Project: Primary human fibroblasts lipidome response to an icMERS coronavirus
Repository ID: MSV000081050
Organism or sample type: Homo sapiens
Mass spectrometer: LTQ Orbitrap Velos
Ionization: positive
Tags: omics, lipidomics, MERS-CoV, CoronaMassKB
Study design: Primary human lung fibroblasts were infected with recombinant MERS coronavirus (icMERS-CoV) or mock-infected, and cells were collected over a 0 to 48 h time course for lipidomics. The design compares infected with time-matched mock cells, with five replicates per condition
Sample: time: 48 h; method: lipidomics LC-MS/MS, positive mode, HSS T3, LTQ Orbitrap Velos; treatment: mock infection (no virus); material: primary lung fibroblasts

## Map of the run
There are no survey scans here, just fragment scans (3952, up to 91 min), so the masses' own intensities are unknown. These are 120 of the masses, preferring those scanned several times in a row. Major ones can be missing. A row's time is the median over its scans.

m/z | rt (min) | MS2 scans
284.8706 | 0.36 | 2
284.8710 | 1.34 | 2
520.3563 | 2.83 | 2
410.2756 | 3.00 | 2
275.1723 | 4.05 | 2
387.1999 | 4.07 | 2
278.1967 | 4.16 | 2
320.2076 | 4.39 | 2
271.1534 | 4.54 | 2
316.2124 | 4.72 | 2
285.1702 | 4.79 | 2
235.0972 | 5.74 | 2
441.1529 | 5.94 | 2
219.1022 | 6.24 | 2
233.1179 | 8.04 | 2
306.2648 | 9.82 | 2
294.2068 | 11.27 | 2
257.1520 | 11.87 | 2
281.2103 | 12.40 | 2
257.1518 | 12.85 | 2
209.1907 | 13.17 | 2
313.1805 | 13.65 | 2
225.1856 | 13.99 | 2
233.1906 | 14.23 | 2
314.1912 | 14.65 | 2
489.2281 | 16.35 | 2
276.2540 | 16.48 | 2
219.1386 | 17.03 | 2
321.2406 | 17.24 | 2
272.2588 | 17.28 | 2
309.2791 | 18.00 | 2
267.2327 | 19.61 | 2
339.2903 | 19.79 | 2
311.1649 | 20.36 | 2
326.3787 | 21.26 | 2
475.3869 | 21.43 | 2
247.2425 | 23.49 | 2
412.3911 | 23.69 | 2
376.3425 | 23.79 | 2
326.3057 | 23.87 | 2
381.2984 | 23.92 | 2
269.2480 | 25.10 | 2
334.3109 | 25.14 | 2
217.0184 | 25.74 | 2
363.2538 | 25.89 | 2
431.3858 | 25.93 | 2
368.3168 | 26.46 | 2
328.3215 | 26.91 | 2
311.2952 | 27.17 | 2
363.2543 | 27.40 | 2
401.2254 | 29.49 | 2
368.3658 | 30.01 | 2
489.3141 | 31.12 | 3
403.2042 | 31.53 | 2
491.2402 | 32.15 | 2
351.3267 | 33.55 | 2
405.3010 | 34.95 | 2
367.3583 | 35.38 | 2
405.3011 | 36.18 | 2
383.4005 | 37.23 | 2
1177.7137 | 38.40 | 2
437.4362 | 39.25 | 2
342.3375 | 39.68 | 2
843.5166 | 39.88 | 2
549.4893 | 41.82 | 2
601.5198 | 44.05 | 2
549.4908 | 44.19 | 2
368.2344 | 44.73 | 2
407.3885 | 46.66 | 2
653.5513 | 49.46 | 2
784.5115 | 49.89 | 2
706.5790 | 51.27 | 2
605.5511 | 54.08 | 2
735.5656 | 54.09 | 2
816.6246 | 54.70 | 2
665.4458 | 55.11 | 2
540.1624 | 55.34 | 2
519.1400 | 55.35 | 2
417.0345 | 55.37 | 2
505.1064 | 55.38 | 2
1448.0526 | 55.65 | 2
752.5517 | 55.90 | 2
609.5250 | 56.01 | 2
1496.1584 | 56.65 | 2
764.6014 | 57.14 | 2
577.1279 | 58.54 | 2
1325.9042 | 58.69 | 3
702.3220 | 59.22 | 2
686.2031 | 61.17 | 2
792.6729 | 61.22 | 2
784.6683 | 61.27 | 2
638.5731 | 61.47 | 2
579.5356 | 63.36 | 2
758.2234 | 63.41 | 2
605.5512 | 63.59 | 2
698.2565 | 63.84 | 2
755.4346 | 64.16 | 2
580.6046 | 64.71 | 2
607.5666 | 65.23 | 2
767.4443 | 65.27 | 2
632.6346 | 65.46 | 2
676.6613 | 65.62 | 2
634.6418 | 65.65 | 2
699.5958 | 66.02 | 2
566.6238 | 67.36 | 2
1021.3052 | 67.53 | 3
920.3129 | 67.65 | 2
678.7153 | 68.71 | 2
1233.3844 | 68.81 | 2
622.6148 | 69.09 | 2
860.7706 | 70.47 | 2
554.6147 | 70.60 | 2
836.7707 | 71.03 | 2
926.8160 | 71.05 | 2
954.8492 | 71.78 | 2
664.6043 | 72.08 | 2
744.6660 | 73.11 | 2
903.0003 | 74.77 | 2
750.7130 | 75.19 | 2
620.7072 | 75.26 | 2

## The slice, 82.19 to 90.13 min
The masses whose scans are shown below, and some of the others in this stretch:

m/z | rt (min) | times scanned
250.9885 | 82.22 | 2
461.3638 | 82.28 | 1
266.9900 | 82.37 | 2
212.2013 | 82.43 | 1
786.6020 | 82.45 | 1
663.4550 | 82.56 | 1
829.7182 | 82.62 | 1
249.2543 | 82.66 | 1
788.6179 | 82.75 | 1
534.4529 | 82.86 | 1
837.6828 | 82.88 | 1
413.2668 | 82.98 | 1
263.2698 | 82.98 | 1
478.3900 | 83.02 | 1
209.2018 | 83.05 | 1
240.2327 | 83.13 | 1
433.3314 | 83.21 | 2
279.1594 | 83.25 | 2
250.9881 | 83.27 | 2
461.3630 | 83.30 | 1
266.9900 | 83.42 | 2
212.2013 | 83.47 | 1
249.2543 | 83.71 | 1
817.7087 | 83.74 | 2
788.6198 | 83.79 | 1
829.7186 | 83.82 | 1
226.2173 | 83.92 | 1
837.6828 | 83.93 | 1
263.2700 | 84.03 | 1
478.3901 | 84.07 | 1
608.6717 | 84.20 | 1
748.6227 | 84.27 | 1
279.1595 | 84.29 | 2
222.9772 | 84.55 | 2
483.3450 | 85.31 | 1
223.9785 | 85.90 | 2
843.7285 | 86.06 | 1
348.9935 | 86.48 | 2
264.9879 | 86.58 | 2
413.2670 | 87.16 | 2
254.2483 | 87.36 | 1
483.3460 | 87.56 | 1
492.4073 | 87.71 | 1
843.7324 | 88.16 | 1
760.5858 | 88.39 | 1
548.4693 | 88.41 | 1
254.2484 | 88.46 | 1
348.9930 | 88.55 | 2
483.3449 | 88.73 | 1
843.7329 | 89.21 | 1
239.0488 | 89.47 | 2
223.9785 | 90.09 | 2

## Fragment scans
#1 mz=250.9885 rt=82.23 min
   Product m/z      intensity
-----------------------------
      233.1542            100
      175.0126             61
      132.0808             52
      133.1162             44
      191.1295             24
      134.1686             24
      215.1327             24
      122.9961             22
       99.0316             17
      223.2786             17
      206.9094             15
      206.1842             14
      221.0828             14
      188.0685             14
Reads as inorganic or metal-containing ion. A better scan would help confirm this.

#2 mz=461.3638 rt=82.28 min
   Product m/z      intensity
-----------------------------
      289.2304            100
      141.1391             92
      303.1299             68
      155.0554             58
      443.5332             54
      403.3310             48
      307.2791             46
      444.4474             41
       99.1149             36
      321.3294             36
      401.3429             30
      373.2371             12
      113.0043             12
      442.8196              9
Composition C29H49O4+; not identified further. A better scan would help confirm this. Some main peaks are unassigned, so the spectrum may be mixed.

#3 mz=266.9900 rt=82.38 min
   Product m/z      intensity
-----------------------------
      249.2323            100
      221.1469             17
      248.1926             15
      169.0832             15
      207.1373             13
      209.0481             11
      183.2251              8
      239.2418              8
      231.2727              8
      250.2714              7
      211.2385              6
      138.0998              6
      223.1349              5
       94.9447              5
Reads as inorganic or metal-containing ion. A better scan would help confirm this.

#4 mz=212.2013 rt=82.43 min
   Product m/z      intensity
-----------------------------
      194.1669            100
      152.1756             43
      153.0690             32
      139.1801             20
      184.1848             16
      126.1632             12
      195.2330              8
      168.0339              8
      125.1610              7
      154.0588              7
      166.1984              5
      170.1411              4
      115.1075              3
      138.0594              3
Composition C13H26NO+; not identified further. Some main peaks are unassigned, so the spectrum may be mixed.

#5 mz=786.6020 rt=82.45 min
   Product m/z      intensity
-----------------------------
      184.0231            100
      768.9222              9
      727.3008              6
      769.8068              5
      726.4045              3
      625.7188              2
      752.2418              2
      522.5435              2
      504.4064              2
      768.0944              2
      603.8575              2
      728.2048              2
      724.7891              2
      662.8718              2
Tentative composition C44H85NO8P+.

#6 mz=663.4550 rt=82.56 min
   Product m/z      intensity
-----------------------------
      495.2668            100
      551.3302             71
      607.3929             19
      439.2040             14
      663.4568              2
Likely Tris(2,4-di-tert-butylphenyl)phosphate, CC(C)(C)c1ccc(OP(=O)(Oc2ccc(C(C)(C)C)cc2C(C)(C)C)Oc2ccc(C(C)(C)C)cc2C(C)(C)C)c(C(C)(C)C)c1 (C42H63O4P, [M+H]+). Class: Organic phosphoric acids and derivatives.
Possible structures for C42H63O4P [M+H]+ (probability):
- Tris(2,4-di-tert-butylphenyl)phosphate, CC(C)(C)c1ccc(OP(=O)(Oc2ccc(C(C)(C)C)cc2C(C)(C)C)Oc2ccc(C(C)(C)C)cc2C(C)(C)C)c(C(C)(C)C)c1, p=80%
- tris(3,5-ditert-butylphenyl) phosphate, CC(C)(C)c1cc(OP(=O)(Oc2cc(C(C)(C)C)cc(C(C)(C)C)c2)Oc2cc(C(C)(C)C)cc(C(C)(C)C)c2)cc(C(C)(C)C)c1, p=4%
- none of these, p=16%
Assigned peaks:
- 663.4568: C42H64O4P+ (precursor)
- 607.3929: C38H56O4P+ (loss of C4H8)
- 551.3302: C34H48O4P+
- 495.2668: C30H40O4P+
- 439.2040: C26H32O4P+

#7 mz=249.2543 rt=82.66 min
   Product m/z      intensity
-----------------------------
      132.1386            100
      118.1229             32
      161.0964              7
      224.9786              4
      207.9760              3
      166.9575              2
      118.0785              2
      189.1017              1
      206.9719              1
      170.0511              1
Fragments with one fitting formula: 132.1386 C7H18NO+, 118.1229 C6H16NO+.

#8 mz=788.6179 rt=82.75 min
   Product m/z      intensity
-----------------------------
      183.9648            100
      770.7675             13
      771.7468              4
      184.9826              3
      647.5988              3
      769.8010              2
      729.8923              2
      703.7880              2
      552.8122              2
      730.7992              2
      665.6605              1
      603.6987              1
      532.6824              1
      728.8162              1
A weak lead: PC 36:1, C44H86NO8P, [M+H]+. A better scan would help confirm this.
Assigned peaks:
- 183.9648: C2H3NO7P+

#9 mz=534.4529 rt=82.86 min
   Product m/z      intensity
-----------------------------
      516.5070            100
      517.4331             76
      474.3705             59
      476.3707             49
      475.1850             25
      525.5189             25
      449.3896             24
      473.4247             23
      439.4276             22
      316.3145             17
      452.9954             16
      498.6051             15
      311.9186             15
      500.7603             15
Tentative composition C33H60NO4+.

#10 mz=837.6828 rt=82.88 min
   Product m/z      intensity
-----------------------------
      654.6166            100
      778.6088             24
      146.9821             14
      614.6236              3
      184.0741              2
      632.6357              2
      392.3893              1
Likely the lipid SM 42:1;O2 (C47H95N2O6P, [M+Na]+).
Assigned peaks:
- 778.6088: C44H86NNaO6P+ (loss of C3H9N)
- 146.9821: C2H5NaO4P+

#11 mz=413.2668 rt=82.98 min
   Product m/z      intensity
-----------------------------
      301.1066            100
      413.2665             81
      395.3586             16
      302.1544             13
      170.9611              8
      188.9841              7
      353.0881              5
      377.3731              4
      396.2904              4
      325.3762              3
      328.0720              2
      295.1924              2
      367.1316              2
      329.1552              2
Tentative composition C24H38NaO4+. A better scan would help confirm this. Some main peaks are unassigned, so the spectrum may be mixed.

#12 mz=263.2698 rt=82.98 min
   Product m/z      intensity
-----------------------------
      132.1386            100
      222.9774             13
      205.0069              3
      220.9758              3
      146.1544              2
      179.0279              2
Tentative composition C14H35N2O2+.
Assigned peaks:
- 132.1386: C7H18NO+

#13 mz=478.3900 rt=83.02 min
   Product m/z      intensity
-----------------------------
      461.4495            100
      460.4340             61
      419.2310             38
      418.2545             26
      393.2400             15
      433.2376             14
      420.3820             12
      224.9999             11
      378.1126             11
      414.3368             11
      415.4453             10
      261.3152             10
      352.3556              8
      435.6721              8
Tentative composition C29H52NO4+. A better scan would help confirm this. Some main peaks are unassigned, so the spectrum may be mixed.

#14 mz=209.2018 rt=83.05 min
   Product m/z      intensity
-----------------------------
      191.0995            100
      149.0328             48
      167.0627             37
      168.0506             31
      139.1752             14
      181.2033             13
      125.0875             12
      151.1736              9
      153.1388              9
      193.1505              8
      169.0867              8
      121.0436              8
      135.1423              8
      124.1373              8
Composition C13H25N2+; not identified further. A better scan would help confirm this. Some main peaks are unassigned, so the spectrum may be mixed.

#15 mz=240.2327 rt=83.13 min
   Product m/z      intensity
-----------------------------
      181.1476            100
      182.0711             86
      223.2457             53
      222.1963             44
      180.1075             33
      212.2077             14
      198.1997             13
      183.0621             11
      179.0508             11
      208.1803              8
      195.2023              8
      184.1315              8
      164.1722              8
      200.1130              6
Tentative composition C15H30NO+. Some main peaks are unassigned, so the spectrum may be mixed.

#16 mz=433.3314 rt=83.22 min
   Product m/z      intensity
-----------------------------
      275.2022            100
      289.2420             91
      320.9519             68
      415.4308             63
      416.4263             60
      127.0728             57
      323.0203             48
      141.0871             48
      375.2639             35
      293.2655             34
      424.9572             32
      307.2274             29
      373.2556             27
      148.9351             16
Tentative composition C27H45O4+. Some main peaks are unassigned, so the spectrum may be mixed.

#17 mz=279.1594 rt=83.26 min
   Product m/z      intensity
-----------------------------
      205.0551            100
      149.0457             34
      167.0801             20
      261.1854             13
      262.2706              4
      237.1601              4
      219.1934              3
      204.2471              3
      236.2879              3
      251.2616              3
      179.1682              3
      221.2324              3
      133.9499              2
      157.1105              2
Composition C16H23O4+; not identified further. A better scan would help confirm this. Some main peaks are unassigned, so the spectrum may be mixed.

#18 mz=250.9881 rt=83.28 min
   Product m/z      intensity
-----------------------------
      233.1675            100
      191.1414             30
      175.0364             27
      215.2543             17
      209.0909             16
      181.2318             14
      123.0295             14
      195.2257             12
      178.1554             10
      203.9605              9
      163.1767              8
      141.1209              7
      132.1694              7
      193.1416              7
Reads as inorganic or metal-containing ion. A better scan would help confirm this.

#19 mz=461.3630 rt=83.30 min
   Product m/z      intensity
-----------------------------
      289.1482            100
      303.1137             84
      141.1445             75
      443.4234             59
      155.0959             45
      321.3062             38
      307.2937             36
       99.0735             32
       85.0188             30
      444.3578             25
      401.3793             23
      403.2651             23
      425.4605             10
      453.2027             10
Composition C29H49O4+; not identified further. A better scan would help confirm this. Some main peaks are unassigned, so the spectrum may be mixed.

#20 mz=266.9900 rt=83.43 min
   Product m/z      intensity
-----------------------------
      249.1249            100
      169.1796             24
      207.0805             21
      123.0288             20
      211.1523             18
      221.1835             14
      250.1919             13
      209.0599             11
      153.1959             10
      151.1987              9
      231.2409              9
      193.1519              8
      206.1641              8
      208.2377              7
Reads as inorganic or metal-containing ion. A better scan would help confirm this.

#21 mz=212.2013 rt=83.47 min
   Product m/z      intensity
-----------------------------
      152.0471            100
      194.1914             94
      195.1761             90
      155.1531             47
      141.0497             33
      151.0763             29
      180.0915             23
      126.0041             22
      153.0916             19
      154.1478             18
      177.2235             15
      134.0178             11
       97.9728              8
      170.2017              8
Tentative composition C13H26NO+. Some main peaks are unassigned, so the spectrum may be mixed.

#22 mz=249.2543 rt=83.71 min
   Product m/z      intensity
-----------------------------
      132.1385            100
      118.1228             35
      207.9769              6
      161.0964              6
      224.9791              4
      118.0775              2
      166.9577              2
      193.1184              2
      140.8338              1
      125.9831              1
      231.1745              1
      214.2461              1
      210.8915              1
Fragments with one fitting formula: 132.1385 C7H18NO+, 118.1228 C6H16NO+.

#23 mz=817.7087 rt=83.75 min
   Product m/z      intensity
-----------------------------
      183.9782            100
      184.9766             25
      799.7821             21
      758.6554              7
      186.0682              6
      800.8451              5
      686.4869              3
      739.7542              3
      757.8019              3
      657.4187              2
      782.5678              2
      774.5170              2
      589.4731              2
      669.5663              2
Tentative composition C47H96N2O6P+. The selected precursor is its M+2 isotope peak.

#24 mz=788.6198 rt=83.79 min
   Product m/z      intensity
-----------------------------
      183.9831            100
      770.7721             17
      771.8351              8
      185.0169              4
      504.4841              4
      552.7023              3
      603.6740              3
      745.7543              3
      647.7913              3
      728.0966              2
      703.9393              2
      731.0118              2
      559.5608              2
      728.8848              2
Tentative composition C44H87NO8P+. A better scan would help confirm this. Some main peaks are unassigned, so the spectrum may be mixed.

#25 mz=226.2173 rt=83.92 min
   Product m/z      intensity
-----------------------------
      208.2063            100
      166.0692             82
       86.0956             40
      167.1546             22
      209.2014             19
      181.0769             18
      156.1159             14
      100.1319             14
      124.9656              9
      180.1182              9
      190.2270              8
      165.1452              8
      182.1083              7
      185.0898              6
Tentative composition C14H28NO+. Some main peaks are unassigned, so the spectrum may be mixed.

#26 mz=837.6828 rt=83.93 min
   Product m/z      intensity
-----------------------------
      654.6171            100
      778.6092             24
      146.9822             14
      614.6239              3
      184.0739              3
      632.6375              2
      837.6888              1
Likely the lipid SM 42:1;O2 (C47H95N2O6P, [M+Na]+).
Assigned peaks:
- 837.6888: C47H95N2NaO6P+ (precursor)
- 778.6092: C44H86NNaO6P+ (loss of C3H9N)
- 146.9822: C2H5NaO4P+

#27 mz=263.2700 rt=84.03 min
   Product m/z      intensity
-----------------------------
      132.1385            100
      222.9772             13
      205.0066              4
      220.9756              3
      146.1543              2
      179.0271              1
Tentative composition C14H35N2O2+.
Assigned peaks:
- 132.1385: C7H18NO+

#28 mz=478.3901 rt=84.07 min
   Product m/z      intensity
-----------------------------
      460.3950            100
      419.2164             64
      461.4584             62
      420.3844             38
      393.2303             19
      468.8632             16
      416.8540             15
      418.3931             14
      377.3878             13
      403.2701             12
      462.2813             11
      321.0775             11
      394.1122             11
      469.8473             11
Tentative composition C29H52NO4+. Some main peaks are unassigned, so the spectrum may be mixed.

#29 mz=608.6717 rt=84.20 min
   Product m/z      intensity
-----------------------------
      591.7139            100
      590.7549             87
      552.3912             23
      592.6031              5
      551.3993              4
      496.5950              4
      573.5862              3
Reads as inorganic or metal-containing ion.

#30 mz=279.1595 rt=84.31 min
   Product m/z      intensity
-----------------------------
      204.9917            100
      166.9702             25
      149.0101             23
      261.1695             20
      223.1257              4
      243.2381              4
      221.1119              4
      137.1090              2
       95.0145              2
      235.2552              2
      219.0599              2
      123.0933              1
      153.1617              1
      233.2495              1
Composition C16H23O4+; not identified further. A better scan would help confirm this. Some main peaks are unassigned, so the spectrum may be mixed.

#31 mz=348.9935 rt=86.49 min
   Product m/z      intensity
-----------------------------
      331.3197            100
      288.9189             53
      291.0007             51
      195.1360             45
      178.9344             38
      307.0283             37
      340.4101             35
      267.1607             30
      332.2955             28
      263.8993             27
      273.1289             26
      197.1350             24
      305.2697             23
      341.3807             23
Unassigned.

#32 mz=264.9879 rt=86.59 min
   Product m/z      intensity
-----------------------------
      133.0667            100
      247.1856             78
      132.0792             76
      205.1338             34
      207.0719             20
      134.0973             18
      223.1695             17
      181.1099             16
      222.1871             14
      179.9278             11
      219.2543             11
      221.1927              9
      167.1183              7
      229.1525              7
No annotation.

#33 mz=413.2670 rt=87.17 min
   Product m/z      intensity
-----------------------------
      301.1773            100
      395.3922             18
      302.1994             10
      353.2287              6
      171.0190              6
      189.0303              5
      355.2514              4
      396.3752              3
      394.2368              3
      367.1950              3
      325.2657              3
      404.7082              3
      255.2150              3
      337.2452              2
Tentative composition C24H38NaO4+. Class: Phenol esters.
Assigned peaks:
- 301.1773: C17H26NaO3+

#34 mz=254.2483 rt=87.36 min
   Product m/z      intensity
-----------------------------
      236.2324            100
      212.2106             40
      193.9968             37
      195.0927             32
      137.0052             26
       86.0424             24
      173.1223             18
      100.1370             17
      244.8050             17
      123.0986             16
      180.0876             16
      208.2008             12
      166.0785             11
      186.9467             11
Tentative composition C16H32NO+. Some main peaks are unassigned, so the spectrum may be mixed.

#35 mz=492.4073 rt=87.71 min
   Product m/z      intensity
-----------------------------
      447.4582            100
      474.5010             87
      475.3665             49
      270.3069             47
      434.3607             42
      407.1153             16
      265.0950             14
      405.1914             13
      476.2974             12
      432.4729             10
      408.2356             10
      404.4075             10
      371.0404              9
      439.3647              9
No annotation.

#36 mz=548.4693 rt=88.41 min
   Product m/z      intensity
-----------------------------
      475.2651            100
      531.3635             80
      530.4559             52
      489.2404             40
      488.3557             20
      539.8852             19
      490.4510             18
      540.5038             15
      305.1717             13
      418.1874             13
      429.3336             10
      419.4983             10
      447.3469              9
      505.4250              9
Tentative composition C34H62NO4+. Some main peaks are unassigned, so the spectrum may be mixed.

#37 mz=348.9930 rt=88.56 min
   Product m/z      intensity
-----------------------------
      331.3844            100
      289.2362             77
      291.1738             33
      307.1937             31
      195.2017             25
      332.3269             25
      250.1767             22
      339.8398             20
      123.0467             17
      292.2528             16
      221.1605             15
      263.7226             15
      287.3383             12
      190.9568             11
Tentative composition C8H10KN2O11+. A better scan would help confirm this. Some main peaks are unassigned, so the spectrum may be mixed.

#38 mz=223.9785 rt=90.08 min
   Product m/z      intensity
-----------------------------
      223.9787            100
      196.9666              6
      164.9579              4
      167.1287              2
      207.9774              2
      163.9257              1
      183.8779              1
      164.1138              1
Reads as inorganic or metal-containing ion.

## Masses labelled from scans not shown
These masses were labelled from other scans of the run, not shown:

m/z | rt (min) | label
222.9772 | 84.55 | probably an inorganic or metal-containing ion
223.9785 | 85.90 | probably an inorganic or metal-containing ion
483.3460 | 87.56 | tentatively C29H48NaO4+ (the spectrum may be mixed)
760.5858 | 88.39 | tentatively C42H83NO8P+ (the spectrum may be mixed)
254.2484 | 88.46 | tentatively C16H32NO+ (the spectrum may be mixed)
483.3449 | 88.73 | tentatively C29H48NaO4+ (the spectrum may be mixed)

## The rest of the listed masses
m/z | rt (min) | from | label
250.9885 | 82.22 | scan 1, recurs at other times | probably an inorganic or metal-containing ion (perhaps background, or a peak's tail)
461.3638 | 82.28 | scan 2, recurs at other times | probably C29H49O4+ (the spectrum may be mixed) (perhaps background, or a peak's tail)
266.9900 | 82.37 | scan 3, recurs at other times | probably an inorganic or metal-containing ion (perhaps background, or a peak's tail)
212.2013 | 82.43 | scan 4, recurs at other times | probably C13H26NO+ (the spectrum may be mixed) (perhaps background, or a peak's tail)
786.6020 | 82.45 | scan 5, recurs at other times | tentatively C44H85NO8P+ (perhaps background, or a peak's tail)
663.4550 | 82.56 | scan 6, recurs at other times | likely Tris(2,4-di-tert-butylphenyl)phosphate, C42H63O4P [M+H]+, usually a lab contaminant (perhaps background, or a peak's tail)
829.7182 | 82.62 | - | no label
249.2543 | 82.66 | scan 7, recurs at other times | no label (perhaps background, or a peak's tail)
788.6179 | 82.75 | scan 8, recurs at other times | tentatively PC 36:1, C44H86NO8P [M+H]+ (perhaps background, or a peak's tail)
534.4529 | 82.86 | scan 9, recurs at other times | tentatively C33H60NO4+ (perhaps background, or a peak's tail)
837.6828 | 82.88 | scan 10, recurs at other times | likely SM 42:1;O2, C47H95N2O6P [M+Na]+ (perhaps background, or a peak's tail)
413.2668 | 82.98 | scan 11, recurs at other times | tentatively C24H38NaO4+ (the spectrum may be mixed) (perhaps background, or a peak's tail)
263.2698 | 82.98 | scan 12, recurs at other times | tentatively C14H35N2O2+ (perhaps background, or a peak's tail)
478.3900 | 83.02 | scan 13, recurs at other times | tentatively C29H52NO4+ (the spectrum may be mixed) (perhaps background, or a peak's tail)
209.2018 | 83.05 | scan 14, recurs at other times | probably C13H25N2+ (the spectrum may be mixed) (perhaps background, or a peak's tail)
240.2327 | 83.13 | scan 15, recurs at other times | tentatively C15H30NO+ (the spectrum may be mixed) (perhaps background, or a peak's tail)
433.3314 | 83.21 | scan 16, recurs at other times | tentatively C27H45O4+ (the spectrum may be mixed) (perhaps background, or a peak's tail)
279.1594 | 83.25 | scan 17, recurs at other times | probably C16H23O4+ (the spectrum may be mixed) (perhaps background, or a peak's tail)
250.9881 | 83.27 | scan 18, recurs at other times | probably an inorganic or metal-containing ion (perhaps background, or a peak's tail)
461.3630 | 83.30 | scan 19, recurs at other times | probably C29H49O4+ (the spectrum may be mixed) (perhaps background, or a peak's tail)
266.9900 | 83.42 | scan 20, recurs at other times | probably an inorganic or metal-containing ion (perhaps background, or a peak's tail)
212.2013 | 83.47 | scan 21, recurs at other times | tentatively C13H26NO+ (the spectrum may be mixed) (perhaps background, or a peak's tail)
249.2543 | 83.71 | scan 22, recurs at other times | no label (perhaps background, or a peak's tail)
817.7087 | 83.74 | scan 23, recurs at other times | perhaps an isotope peak of C47H96N2O6P+ (perhaps background, or a peak's tail)
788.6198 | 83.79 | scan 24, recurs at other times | tentatively C44H87NO8P+ (the spectrum may be mixed) (perhaps background, or a peak's tail)
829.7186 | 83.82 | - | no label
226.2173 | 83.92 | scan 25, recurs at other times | tentatively C14H28NO+ (the spectrum may be mixed) (perhaps background, or a peak's tail)
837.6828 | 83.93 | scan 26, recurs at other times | likely SM 42:1;O2, C47H95N2O6P [M+Na]+ (perhaps background, or a peak's tail)
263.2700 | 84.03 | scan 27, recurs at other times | tentatively C14H35N2O2+ (perhaps background, or a peak's tail)
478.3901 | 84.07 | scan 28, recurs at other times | tentatively C29H52NO4+ (the spectrum may be mixed) (perhaps background, or a peak's tail)
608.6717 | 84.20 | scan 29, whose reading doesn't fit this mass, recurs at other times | no label (perhaps background, or a peak's tail)
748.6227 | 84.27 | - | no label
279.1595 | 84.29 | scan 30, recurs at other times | probably C16H23O4+ (the spectrum may be mixed) (perhaps background, or a peak's tail)
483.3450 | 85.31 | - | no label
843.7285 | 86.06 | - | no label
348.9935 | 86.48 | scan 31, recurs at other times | no label (perhaps background, or a peak's tail)
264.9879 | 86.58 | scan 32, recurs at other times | no label (perhaps background, or a peak's tail)
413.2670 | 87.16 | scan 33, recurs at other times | tentatively C24H38NaO4+ (perhaps background, or a peak's tail)
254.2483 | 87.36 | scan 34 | tentatively C16H32NO+ (the spectrum may be mixed)
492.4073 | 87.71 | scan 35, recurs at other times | no label (perhaps background, or a peak's tail)
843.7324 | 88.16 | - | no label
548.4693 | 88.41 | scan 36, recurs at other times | tentatively C34H62NO4+ (the spectrum may be mixed) (perhaps background, or a peak's tail)
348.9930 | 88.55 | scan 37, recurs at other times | tentatively C8H10KN2O11+ (the spectrum may be mixed) (perhaps background, or a peak's tail)
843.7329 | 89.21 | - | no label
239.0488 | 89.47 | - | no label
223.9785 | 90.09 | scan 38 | probably an inorganic or metal-containing ion